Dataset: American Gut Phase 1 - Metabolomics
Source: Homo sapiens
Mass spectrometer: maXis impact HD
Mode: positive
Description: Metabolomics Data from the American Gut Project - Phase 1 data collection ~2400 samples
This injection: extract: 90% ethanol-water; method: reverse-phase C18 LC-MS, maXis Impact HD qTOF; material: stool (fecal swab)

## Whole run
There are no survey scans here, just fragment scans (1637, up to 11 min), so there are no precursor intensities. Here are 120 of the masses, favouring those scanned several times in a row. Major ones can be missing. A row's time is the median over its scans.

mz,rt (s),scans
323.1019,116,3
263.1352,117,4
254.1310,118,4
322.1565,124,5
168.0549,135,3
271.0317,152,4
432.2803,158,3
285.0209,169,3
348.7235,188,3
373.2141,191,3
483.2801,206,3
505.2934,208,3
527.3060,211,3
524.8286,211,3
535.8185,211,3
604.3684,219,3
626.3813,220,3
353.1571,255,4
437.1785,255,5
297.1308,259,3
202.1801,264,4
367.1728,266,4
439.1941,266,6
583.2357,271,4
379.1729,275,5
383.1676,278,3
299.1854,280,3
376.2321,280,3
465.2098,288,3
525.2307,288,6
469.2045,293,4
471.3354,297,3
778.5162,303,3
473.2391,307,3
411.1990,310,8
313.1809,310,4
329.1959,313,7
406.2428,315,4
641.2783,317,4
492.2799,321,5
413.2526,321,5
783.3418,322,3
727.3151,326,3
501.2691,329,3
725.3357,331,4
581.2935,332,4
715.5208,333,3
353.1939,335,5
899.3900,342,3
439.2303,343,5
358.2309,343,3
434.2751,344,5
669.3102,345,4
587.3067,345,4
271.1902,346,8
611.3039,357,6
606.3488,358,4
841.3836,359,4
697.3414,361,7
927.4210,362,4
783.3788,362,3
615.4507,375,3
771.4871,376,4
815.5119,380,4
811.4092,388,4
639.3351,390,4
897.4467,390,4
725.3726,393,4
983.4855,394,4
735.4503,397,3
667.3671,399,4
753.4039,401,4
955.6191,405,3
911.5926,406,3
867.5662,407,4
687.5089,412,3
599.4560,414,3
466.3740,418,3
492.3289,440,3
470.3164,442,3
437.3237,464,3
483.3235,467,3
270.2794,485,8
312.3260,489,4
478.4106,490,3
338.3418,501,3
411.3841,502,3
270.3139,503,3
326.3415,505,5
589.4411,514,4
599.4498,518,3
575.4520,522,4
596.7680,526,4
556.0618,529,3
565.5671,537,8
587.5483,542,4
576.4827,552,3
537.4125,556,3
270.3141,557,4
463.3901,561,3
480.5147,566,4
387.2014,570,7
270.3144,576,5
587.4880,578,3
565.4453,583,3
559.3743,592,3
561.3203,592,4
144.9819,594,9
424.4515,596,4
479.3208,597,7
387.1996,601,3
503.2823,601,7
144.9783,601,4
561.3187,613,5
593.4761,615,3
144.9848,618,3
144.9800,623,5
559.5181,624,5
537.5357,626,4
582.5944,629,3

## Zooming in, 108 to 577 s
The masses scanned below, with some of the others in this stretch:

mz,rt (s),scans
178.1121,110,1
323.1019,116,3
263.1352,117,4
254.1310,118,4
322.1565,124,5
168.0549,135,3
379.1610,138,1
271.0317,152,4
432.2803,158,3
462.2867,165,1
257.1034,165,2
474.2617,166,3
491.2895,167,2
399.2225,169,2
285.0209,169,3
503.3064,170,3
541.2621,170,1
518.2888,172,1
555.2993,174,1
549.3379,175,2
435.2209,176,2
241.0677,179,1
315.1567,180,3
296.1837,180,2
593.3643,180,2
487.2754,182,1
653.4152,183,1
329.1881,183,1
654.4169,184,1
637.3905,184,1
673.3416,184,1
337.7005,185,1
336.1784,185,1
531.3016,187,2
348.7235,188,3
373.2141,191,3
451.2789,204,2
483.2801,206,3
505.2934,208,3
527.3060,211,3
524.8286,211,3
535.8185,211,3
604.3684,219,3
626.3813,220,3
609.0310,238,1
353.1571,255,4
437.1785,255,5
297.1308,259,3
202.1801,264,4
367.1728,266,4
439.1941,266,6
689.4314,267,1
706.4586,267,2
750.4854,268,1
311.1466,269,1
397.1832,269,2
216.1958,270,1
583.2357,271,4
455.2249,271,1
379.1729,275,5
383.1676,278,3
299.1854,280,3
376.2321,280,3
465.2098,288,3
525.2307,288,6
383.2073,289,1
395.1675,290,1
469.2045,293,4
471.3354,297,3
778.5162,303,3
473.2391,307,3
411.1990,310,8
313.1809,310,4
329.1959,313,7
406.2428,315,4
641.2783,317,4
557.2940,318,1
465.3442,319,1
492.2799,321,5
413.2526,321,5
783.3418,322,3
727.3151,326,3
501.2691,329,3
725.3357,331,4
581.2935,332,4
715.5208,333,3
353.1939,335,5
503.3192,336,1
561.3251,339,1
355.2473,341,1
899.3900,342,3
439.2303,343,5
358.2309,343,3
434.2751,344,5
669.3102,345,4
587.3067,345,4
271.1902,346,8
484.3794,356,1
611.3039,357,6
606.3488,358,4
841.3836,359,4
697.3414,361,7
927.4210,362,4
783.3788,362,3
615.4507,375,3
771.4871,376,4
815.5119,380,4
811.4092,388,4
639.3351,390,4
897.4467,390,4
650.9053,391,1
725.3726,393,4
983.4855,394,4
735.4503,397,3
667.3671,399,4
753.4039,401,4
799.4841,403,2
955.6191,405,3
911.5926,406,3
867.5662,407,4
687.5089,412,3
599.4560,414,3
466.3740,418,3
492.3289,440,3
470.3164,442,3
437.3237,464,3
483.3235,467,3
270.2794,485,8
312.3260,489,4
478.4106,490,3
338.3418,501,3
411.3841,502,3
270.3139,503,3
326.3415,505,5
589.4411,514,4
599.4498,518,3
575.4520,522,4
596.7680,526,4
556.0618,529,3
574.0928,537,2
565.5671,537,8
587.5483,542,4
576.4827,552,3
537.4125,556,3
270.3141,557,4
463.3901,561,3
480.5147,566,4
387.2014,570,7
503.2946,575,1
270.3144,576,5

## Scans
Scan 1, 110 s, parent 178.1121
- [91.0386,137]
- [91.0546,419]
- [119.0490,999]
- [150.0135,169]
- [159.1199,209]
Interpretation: No formula scored well. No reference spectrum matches.

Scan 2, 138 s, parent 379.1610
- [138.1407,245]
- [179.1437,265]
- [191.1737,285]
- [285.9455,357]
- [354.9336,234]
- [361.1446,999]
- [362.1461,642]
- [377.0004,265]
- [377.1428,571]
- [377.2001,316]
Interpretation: Tentative composition C17H23N4O6+. A better scan would help confirm this.

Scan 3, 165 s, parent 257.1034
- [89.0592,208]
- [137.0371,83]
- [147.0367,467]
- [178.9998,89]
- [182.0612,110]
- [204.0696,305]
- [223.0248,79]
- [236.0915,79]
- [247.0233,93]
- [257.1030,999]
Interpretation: Low-mass fragments fit 89.0592 C4H9O2+. Possible markers: 89.0592 (polyethylene glycol unit). No formula scored well. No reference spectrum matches.

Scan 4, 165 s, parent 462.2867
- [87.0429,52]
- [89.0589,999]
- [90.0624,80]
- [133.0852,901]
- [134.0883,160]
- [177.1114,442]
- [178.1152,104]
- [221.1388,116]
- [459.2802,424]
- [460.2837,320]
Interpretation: Low-mass fragments fit 89.0589 C4H9O2+, 87.0429 C4H7O2+. Possible markers: 89.0589 (polyethylene glycol unit). No formula scored well. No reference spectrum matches.

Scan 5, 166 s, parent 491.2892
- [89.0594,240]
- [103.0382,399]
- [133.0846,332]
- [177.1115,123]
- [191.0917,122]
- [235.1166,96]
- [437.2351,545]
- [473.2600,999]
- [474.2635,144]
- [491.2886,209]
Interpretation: Tentative composition C28H44O5P+. The call may need more than this one scan.

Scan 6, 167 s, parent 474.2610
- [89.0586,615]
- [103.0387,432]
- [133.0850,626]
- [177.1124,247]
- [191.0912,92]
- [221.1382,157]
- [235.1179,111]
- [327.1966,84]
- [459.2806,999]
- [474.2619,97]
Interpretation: Low-mass fragments fit 103.0387 C4H7O3+, 89.0586 C4H9O2+. Possible markers: 89.0586 (polyethylene glycol unit). No formula scored well. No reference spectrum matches.

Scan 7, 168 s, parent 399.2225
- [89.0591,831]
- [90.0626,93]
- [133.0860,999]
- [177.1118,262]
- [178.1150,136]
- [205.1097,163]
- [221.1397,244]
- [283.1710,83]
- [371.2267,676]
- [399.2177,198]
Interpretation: Likely formula C17H34O10 ([M+H]+, ion C17H35O10+). A better scan would help confirm this.
Candidates for C17H34O10 [M+H]+, with the chance of each: O=C(O)CCOCCOCCOCCOCCOCCOCCOCCO (0.31); COC(=O)COCCOCCOCCOCCOCCOCCOCCO (0.04); not listed (0.65)
Annotated peaks: 399.2177 = C17H35O10+ precursor; 371.2267 = C16H35O9+; 89.0591 = C4H9O2+

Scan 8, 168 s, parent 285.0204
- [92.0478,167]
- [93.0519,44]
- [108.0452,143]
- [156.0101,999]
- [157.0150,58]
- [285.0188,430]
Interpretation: [M+H]+ of C10H9ClN4O2S; a weak lead is Sulfaclozine, Nc1ccc(S(=O)(=O)Nc2cncc(Cl)n2)cc1 or something close to it. A better scan would help confirm this.
Annotated peaks: 285.0188 = C10H10ClN4O2S+ precursor; 108.0452 = C6H6NO+

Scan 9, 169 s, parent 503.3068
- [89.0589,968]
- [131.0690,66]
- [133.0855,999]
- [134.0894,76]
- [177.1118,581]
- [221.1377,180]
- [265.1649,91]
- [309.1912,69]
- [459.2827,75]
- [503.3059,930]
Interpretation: [M+H]+ of undecaethylene glycol (C22H46O12); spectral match. OCCOCCOCCOCCOCCOCCOCCOCCOCCOCCOCCO.
Annotated peaks: 503.3059 = C22H47O12+ precursor; 265.1649 = C12H25O6+; 221.1377 = C10H21O5+; 89.0589 = C4H9O2+

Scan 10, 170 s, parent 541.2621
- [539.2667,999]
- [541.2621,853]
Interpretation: Elutes with scan 9, and the two masses fit one molecule, C22H46O12, as [M+H]+ there and [M+K]+ here. The ion is then C22H46KO12+.

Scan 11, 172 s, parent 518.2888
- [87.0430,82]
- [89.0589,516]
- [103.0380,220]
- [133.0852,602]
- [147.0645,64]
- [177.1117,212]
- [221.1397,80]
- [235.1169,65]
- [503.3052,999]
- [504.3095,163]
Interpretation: Low-mass fragments fit 103.0380 C4H7O3+, 89.0589 C4H9O2+, 87.0430 C4H7O2+. Possible markers: 89.0589 (polyethylene glycol unit). No formula scored well. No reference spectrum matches.

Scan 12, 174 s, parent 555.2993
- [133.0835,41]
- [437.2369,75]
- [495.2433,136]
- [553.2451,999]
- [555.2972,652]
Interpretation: The ion is C23H48NaO13+. Another ion of the same compound would help confirm this.

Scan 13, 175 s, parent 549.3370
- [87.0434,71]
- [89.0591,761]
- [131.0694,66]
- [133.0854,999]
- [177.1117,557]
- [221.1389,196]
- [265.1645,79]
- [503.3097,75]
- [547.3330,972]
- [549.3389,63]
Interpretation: Low-mass fragments fit 89.0591 C4H9O2+, 87.0434 C4H7O2+. Possible markers: 89.0591 (polyethylene glycol unit). No formula scored well. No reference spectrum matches.

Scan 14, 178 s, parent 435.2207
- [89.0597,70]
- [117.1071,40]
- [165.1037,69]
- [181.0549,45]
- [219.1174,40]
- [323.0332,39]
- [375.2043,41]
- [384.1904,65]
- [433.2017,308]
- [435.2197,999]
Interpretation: Tentative composition C18H36NaO10+. Another ion of the same compound would help confirm this.

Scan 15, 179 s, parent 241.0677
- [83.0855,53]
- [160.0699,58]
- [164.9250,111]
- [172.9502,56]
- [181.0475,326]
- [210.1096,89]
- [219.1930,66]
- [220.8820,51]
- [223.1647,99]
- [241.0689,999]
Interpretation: The ion is C9H14NaO6+. A better scan would help confirm this.

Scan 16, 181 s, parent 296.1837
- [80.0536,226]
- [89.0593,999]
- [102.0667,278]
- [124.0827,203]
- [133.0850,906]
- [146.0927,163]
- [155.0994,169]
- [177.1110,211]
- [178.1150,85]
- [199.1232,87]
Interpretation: Low-mass fragments fit 89.0593 C4H9O2+. Possible markers: 89.0593 (polyethylene glycol unit). Ranked ion formulas (unconfirmed): C16H26NO4+ 0.20. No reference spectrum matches.

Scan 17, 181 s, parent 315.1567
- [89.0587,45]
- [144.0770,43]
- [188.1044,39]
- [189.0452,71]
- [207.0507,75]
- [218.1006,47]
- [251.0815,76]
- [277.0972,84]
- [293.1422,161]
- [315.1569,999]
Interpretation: Tentative composition C19H23O4+. A better scan would help confirm this.

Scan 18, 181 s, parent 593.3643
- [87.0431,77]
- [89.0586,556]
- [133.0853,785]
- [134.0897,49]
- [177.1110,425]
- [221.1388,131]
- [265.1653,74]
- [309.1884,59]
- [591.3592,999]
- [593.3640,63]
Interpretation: Low-mass fragments fit 89.0586 C4H9O2+, 87.0431 C4H7O2+. Possible markers: 89.0586 (polyethylene glycol unit). No formula scored well. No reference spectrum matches.

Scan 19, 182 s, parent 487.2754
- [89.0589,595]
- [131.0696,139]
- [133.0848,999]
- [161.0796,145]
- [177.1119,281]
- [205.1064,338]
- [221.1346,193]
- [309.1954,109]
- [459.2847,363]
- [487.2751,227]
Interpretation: Tentative composition C21H43O12+. A better scan would help confirm this.
Candidates for C21H42O12 [M+H]+, with the chance of each: O=C(O)CCOCCOCCOCCOCCOCCOCCOCCOCCOCCO (0.16); COC(=O)COCCOCCOCCOCCOCCOCCOCCOCCOCCO (0.04); not listed (0.80)
Annotated peaks: 487.2751 = C21H43O12+ precursor; 205.1064 = C9H17O5+; 161.0796 = C7H13O4+; 131.0696 = C6H11O3+; 89.0589 = C4H9O2+

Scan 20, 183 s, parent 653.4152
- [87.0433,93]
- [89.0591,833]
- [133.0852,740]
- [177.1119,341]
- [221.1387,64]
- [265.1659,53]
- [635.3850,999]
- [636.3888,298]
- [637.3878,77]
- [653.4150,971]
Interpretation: Low-mass fragments fit 89.0591 C4H9O2+, 87.0433 C4H7O2+. Possible markers: 89.0591 (polyethylene glycol unit). No formula scored well. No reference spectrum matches.

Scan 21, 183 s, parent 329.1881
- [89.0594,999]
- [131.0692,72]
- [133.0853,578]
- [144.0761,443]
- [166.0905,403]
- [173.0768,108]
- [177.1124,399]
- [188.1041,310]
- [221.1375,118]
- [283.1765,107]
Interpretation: Low-mass fragments fit 144.0761 C5H10N3O2+, 89.0594 C4H9O2+. Possible markers: 89.0594 (polyethylene glycol unit). No formula scored well. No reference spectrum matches.

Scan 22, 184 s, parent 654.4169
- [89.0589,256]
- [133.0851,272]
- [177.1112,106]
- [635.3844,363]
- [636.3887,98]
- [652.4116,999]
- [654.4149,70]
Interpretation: [M+NH4]+ of C28H58O15, probably HO-PEG14-OH, OCCOCCOCCOCCOCCOCCOCCOCCOCCOCCOCCOCCOCCOCCO. The selected precursor is its M+2 isotope peak.

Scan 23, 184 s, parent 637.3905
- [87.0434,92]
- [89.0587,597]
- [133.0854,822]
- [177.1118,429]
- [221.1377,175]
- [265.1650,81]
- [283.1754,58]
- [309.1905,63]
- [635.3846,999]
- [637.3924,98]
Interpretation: Tentative composition C28H59O15+. The selected precursor is its M+2 isotope peak.

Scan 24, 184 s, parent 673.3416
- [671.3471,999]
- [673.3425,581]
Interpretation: Tentative composition C28H58KO15+. Another ion of the same compound would help confirm this. Some main peaks are unassigned, so the spectrum may be mixed.

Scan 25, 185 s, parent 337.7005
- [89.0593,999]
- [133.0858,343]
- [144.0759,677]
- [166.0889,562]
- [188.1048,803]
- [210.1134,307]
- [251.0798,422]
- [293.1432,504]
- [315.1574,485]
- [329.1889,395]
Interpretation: Low-mass fragments fit 89.0593 C4H9O2+. Possible markers: 89.0593 (polyethylene glycol unit). No formula scored well. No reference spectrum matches.

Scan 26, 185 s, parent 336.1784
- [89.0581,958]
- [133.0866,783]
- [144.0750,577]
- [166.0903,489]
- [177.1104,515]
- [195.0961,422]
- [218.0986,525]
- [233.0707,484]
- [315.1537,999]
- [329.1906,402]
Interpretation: No formula scored well. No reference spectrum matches.

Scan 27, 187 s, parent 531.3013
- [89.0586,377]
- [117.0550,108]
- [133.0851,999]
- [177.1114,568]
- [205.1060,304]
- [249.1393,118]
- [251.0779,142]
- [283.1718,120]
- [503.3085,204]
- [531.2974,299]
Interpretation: Tentative composition C23H47O13+. A better scan would help confirm this.
Candidates for C23H46O13 [M+H]+, with the chance of each: O=C(O)CCOCCOCCOCCOCCOCCOCCOCCOCCOCCOCCO (0.25); COC(=O)COCCOCCOCCOCCOCCOCCOCCOCCOCCOCCO (0.06); CC(OCCOCCOCCOCCOCCOCCOCCOCCOCCOCCO)C(=O)O (0.05); not listed (0.64)
Annotated peaks: 531.2974 = C23H47O13+ precursor; 205.1060 = C9H17O5+; 117.0550 = C5H9O3+; 89.0586 = C4H9O2+

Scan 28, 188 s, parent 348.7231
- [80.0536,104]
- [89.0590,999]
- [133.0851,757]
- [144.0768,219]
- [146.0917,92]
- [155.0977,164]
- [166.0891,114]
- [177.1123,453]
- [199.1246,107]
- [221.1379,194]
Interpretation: Low-mass fragments fit 146.0917 C5H12N3O2+, 89.0590 C4H9O2+. Possible markers: 89.0590 (polyethylene glycol unit). No formula scored well. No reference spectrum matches.

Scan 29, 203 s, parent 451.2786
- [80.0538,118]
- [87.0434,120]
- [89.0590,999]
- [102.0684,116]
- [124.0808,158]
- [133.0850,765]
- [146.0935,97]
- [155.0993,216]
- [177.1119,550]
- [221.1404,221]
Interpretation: Low-mass fragments fit 89.0590 C4H9O2+, 87.0434 C4H7O2+. Possible markers: 89.0590 (polyethylene glycol unit). No formula scored well. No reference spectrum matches.

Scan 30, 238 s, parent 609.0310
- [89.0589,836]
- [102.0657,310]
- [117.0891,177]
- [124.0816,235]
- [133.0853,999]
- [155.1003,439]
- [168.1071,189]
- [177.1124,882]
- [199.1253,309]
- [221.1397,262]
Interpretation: Low-mass fragments fit 102.0657 C3H8N3O+, 89.0589 C4H9O2+. Possible markers: 89.0589 (polyethylene glycol unit). No formula scored well. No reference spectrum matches.

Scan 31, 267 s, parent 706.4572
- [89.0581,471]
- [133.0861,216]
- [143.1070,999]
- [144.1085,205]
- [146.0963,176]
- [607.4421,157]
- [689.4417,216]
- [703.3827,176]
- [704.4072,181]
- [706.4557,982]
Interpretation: Tentative composition C32H68NO15+. A better scan would help confirm this.

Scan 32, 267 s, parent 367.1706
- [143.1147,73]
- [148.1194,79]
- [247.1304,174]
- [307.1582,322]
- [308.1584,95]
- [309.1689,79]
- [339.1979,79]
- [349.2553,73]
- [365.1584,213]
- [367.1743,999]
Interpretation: Tentative composition C17H28NaO7+. A better scan would help confirm this.

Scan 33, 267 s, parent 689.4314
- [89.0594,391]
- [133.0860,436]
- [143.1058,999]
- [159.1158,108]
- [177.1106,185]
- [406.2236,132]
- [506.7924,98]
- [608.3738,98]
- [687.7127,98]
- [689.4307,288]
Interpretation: Tentative composition C32H65O15+. Another ion of the same compound would help confirm this.
Annotated peaks: 689.4307 = C32H65O15+ precursor; 159.1158 = C12H15+; 143.1058 = C8H15O2+; 89.0594 = C4H9O2+

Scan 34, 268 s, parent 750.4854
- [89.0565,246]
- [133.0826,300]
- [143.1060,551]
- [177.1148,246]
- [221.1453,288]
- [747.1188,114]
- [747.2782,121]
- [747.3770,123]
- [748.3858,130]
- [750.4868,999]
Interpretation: Tentative composition C34H72NO16+. A better scan would help confirm this.

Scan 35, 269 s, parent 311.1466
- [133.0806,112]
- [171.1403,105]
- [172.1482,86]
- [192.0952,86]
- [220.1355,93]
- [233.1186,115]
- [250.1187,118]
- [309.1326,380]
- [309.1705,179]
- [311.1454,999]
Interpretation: Tentative composition C14H24NaO6+. A better scan would help confirm this.

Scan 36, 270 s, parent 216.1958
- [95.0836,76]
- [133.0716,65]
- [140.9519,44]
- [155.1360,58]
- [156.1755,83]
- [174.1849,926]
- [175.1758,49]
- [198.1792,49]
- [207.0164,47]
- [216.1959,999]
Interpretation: Likely formula C12H25NO2 ([M+H]+, ion C12H26NO2+). A better scan would help confirm this.
Annotated peaks: 216.1959 = C12H26NO2+ precursor; 174.1849 = C10H24NO+

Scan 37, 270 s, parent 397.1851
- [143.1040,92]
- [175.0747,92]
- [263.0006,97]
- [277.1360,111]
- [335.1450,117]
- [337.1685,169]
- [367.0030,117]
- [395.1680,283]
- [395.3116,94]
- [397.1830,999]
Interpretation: No formula scored well. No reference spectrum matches.

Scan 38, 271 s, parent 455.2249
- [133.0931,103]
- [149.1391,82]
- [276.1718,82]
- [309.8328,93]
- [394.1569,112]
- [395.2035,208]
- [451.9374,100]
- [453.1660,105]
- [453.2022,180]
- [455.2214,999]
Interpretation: Losses from the precursor: C2H4O2 to 395.2035. Low-mass fragments fit 149.1391 C5H17N4O+. No formula scored well. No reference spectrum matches.

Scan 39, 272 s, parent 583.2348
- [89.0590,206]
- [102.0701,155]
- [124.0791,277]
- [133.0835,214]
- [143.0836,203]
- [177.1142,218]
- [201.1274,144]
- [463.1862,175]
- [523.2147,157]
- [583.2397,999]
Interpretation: Losses from the precursor: C2H4O2 to 523.2147. Low-mass fragments fit 89.0590 C4H9O2+. Possible markers: 89.0590 (polyethylene glycol unit). No formula scored well. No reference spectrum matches.

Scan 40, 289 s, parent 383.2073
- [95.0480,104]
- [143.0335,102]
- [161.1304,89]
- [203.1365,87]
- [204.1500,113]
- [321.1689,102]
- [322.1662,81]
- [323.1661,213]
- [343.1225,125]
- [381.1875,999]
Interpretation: No formula scored well. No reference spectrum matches.

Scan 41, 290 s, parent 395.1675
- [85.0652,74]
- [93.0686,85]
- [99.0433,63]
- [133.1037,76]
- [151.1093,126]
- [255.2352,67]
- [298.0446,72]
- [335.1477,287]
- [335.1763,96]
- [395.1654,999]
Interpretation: Tentative composition C18H28NaO8+.

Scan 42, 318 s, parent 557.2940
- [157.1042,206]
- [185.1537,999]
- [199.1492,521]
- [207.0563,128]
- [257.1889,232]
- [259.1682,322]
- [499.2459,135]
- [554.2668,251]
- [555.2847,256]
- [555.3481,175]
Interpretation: Tentative composition C28H45O11+. Another ion of the same compound would help confirm this.

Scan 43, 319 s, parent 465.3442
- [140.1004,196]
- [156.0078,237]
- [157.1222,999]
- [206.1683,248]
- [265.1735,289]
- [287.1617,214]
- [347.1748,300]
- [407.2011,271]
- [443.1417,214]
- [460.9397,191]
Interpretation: Low-mass fragments fit 157.1222 C9H17O2+. No formula scored well. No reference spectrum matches.

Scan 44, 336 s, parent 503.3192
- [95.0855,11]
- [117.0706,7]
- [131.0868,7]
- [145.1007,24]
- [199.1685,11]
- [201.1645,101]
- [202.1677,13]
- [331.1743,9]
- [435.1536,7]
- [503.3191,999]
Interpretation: Low-mass fragments fit 145.1007 C11H13+, 117.0706 C9H9+, 95.0855 C7H11+. No formula scored well. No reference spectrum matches.

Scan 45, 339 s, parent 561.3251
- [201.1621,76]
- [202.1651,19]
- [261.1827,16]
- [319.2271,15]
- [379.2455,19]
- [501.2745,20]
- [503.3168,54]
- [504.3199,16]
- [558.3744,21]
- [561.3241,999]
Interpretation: Tentatively CCCCCCCCCC(=O)OCCOCCOCCOCCOCCOCCOCCOCC(=O)O (C26H50O11, [M+Na]+). A better scan would help confirm this.
Candidates for C26H50O11 [M+Na]+, with the chance of each: CCCCCCCCCC(=O)OCCOCCOCCOCCOCCOCCOCCOCC(=O)O (0.69); not listed (0.31)
Annotated peaks: 561.3241 = C26H50NaO11+ precursor; 503.3168 = C24H48NaO9+; 379.2455 = C20H36NaO5+; 261.1827 = C15H26NaO2+

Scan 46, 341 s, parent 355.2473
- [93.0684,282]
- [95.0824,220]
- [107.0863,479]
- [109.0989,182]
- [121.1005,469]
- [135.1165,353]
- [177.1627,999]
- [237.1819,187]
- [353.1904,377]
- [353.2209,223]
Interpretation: Tentative composition C20H35O5+.
Annotated peaks: 177.1627 = C13H21+; 135.1165 = C10H15+; 121.1005 = C9H13+; 107.0863 = C8H11+

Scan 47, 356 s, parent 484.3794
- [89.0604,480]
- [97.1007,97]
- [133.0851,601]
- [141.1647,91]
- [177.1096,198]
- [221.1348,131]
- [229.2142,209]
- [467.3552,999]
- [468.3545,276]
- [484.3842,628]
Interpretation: Low-mass fragments fit 97.1007 C7H13+, 89.0604 C4H9O2+. Possible markers: 89.0604 (polyethylene glycol unit). No formula scored well. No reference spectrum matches.

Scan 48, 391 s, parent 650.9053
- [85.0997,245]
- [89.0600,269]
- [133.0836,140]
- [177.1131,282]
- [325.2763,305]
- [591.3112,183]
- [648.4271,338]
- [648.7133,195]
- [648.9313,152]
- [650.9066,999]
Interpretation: Low-mass fragments fit 89.0600 C4H9O2+. Possible markers: 89.0600 (polyethylene glycol unit). No formula scored well. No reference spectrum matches.

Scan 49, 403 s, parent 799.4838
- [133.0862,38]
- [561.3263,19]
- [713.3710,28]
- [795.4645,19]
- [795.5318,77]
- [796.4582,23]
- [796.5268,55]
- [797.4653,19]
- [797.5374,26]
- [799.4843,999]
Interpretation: No formula scored well. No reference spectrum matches.

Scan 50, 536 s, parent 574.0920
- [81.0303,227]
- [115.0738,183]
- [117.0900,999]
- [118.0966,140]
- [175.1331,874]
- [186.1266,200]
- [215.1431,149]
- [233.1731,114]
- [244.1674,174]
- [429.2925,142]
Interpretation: Low-mass fragments fit 118.0966 C4H12N3O+. No formula scored well. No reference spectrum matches.

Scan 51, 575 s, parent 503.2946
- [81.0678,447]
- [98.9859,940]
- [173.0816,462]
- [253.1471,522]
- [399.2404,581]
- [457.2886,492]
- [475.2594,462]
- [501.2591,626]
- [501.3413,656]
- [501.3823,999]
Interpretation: Losses from the precursor: CH2O2 to 457.2886. No formula scored well. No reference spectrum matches.

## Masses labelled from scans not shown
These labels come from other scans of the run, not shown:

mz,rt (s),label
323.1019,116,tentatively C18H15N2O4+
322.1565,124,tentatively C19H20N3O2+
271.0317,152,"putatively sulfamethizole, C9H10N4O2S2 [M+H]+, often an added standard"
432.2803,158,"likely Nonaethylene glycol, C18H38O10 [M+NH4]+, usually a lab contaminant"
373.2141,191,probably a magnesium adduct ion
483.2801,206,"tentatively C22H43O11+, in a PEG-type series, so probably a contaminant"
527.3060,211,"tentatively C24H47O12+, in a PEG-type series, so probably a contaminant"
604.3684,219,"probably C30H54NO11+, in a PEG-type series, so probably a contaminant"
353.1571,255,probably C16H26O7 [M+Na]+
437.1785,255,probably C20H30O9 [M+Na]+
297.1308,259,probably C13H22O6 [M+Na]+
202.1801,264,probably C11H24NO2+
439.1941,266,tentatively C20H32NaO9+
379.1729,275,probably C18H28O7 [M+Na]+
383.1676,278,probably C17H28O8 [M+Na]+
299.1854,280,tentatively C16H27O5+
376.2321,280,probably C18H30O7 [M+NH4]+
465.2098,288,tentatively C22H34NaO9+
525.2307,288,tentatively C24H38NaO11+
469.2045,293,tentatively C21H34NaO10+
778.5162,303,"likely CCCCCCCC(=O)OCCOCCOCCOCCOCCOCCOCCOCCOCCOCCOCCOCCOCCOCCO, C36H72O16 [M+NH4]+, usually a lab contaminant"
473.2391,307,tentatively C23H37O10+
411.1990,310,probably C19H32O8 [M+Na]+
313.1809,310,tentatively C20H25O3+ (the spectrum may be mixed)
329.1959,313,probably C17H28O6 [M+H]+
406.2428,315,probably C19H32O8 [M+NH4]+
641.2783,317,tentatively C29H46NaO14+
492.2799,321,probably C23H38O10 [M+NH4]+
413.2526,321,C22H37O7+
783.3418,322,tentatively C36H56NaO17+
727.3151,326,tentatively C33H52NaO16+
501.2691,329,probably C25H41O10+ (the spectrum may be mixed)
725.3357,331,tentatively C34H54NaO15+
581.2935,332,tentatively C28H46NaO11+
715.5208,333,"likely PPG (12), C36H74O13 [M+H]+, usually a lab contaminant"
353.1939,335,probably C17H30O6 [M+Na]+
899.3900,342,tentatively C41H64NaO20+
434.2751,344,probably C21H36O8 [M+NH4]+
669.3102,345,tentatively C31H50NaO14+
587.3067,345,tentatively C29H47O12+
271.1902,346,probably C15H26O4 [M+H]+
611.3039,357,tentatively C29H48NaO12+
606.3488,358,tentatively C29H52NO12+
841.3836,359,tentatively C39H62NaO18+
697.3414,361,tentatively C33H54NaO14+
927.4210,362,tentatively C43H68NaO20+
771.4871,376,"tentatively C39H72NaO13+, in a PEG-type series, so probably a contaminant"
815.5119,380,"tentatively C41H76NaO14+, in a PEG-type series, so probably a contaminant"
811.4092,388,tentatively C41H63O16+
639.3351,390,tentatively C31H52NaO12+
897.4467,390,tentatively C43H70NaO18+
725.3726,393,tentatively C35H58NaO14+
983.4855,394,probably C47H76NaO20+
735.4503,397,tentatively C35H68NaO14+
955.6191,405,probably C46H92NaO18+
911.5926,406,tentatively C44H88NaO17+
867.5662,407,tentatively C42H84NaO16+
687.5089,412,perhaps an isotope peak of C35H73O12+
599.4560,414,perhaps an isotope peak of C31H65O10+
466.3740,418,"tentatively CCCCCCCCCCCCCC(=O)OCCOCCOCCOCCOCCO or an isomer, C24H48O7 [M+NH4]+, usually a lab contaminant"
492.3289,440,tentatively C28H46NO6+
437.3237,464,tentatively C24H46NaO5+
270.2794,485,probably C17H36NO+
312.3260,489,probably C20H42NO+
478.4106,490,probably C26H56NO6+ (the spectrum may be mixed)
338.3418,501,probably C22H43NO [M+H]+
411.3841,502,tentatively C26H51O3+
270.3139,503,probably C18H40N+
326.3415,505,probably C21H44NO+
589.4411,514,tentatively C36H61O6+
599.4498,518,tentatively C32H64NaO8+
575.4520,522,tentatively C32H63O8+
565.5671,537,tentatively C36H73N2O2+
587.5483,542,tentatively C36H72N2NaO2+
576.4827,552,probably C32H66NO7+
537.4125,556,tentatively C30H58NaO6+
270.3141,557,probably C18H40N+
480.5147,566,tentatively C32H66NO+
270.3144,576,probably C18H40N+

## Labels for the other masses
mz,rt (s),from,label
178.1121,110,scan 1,unknown
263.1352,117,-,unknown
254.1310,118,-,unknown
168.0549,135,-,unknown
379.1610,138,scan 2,tentatively C17H23N4O6+
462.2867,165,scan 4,unknown
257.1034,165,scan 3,unknown
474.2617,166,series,"probably an ethoxylated polymer, in a series 44.026 Da apart in neutral mass"
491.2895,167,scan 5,"tentatively C28H44O5P+, in a PEG-type series, so probably a contaminant"
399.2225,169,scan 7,"probably C17H34O10 [M+H]+, in a PEG-type series, so probably a contaminant"
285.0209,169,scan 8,"tentatively Sulfaclozine or an isomer, C10H9ClN4O2S [M+H]+, often an added standard"
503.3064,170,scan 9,"putatively undecaethylene glycol, C22H46O12 [M+H]+, usually a lab contaminant"
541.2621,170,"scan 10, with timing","probably [M+K]+ of the molecule that gives 503.3064 (putatively undecaethylene glycol), usually a lab contaminant"
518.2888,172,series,"probably an ethoxylated polymer, in a series 44.026 Da apart in neutral mass"
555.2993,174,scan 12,probably C23H48NaO13+
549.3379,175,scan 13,unknown
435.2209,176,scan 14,tentatively C18H36NaO10+
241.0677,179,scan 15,probably C9H14NaO6+
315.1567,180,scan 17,tentatively C19H23O4+
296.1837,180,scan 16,unknown
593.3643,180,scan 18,unknown
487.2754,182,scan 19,"tentatively C21H43O12+, in a PEG-type series, so probably a contaminant"
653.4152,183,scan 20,unknown
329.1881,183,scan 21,unknown
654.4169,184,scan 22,"perhaps an isotope peak of C28H62NO15+, in a PEG-type series, so probably a contaminant"
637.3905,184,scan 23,perhaps an isotope peak of C28H59O15+
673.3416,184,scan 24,tentatively C28H58KO15+ (the spectrum may be mixed)
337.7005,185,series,"probably an ethoxylated polymer, in a series 44.026 Da apart in neutral mass"
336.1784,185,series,"probably an ethoxylated polymer, in a series 44.026 Da apart in neutral mass"
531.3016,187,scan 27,"tentatively C23H47O13+, in a PEG-type series, so probably a contaminant"
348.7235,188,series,"probably an ethoxylated polymer, in a series 44.026 Da apart in neutral mass"
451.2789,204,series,"probably an ethoxylated polymer, in a series 44.026 Da apart in neutral mass"
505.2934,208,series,"probably an ethoxylated polymer, in a series 44.026 Da apart in neutral mass"
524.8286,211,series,"probably an ethoxylated polymer, in a series 44.026 Da apart in neutral mass"
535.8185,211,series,"probably an ethoxylated polymer, in a series 44.026 Da apart in neutral mass"
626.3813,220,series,"probably an ethoxylated polymer, in a series 44.026 Da apart in neutral mass"
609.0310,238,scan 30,unknown
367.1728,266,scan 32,tentatively C17H28NaO7+
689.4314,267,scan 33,tentatively C32H65O15+
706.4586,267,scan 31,tentatively C32H68NO15+
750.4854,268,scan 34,tentatively C34H72NO16+
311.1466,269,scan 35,tentatively C14H24NaO6+
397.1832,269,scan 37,unknown
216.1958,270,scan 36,probably C12H25NO2 [M+H]+
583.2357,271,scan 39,unknown
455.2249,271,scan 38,unknown
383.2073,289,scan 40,unknown
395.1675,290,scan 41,tentatively C18H28NaO8+
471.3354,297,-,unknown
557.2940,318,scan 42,tentatively C28H45O11+
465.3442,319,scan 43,unknown
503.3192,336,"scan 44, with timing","probably [M+H-2H2O]+ of the molecule that gives 561.3251 (tentatively CCCCCCCCCC(=O)OCCOCCOCCOCCOCCOCCOCCOCC(=O)O), usually a lab contaminant"
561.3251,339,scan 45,"tentatively CCCCCCCCCC(=O)OCCOCCOCCOCCOCCOCCOCCOCC(=O)O, C26H50O11 [M+Na]+, usually a lab contaminant"
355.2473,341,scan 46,tentatively C20H35O5+
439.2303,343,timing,probably [M+Na]+ of the molecule that gives 434.2751 (C21H36O8)
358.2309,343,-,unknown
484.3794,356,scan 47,unknown
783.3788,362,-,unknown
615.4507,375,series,"probably an ethoxylated polymer, in a series 44.026 Da apart in neutral mass"
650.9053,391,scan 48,unknown
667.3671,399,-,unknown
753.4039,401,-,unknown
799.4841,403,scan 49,unknown
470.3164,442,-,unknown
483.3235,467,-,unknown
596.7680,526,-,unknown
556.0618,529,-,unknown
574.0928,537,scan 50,unknown
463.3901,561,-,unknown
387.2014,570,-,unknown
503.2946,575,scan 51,unknown

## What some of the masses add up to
- At 170 s, 2 masses probably come from one molecule, putatively undecaethylene glycol (C22H46O12), usually a lab contaminant: 503.3064 [M+H]+ and 541.2621 [M+K]+.
- At 339 s, 2 masses probably come from one molecule, tentatively CCCCCCCCCC(=O)OCCOCCOCCOCCOCCOCCOCCOCC(=O)O (C26H50O11), usually a lab contaminant: 561.3251 [M+Na]+ and 503.3192 [M+H-2H2O]+.
- At 344 s, 2 masses probably come from one molecule, C21H36O8: 434.2751 [M+NH4]+ and 439.2303 [M+Na]+.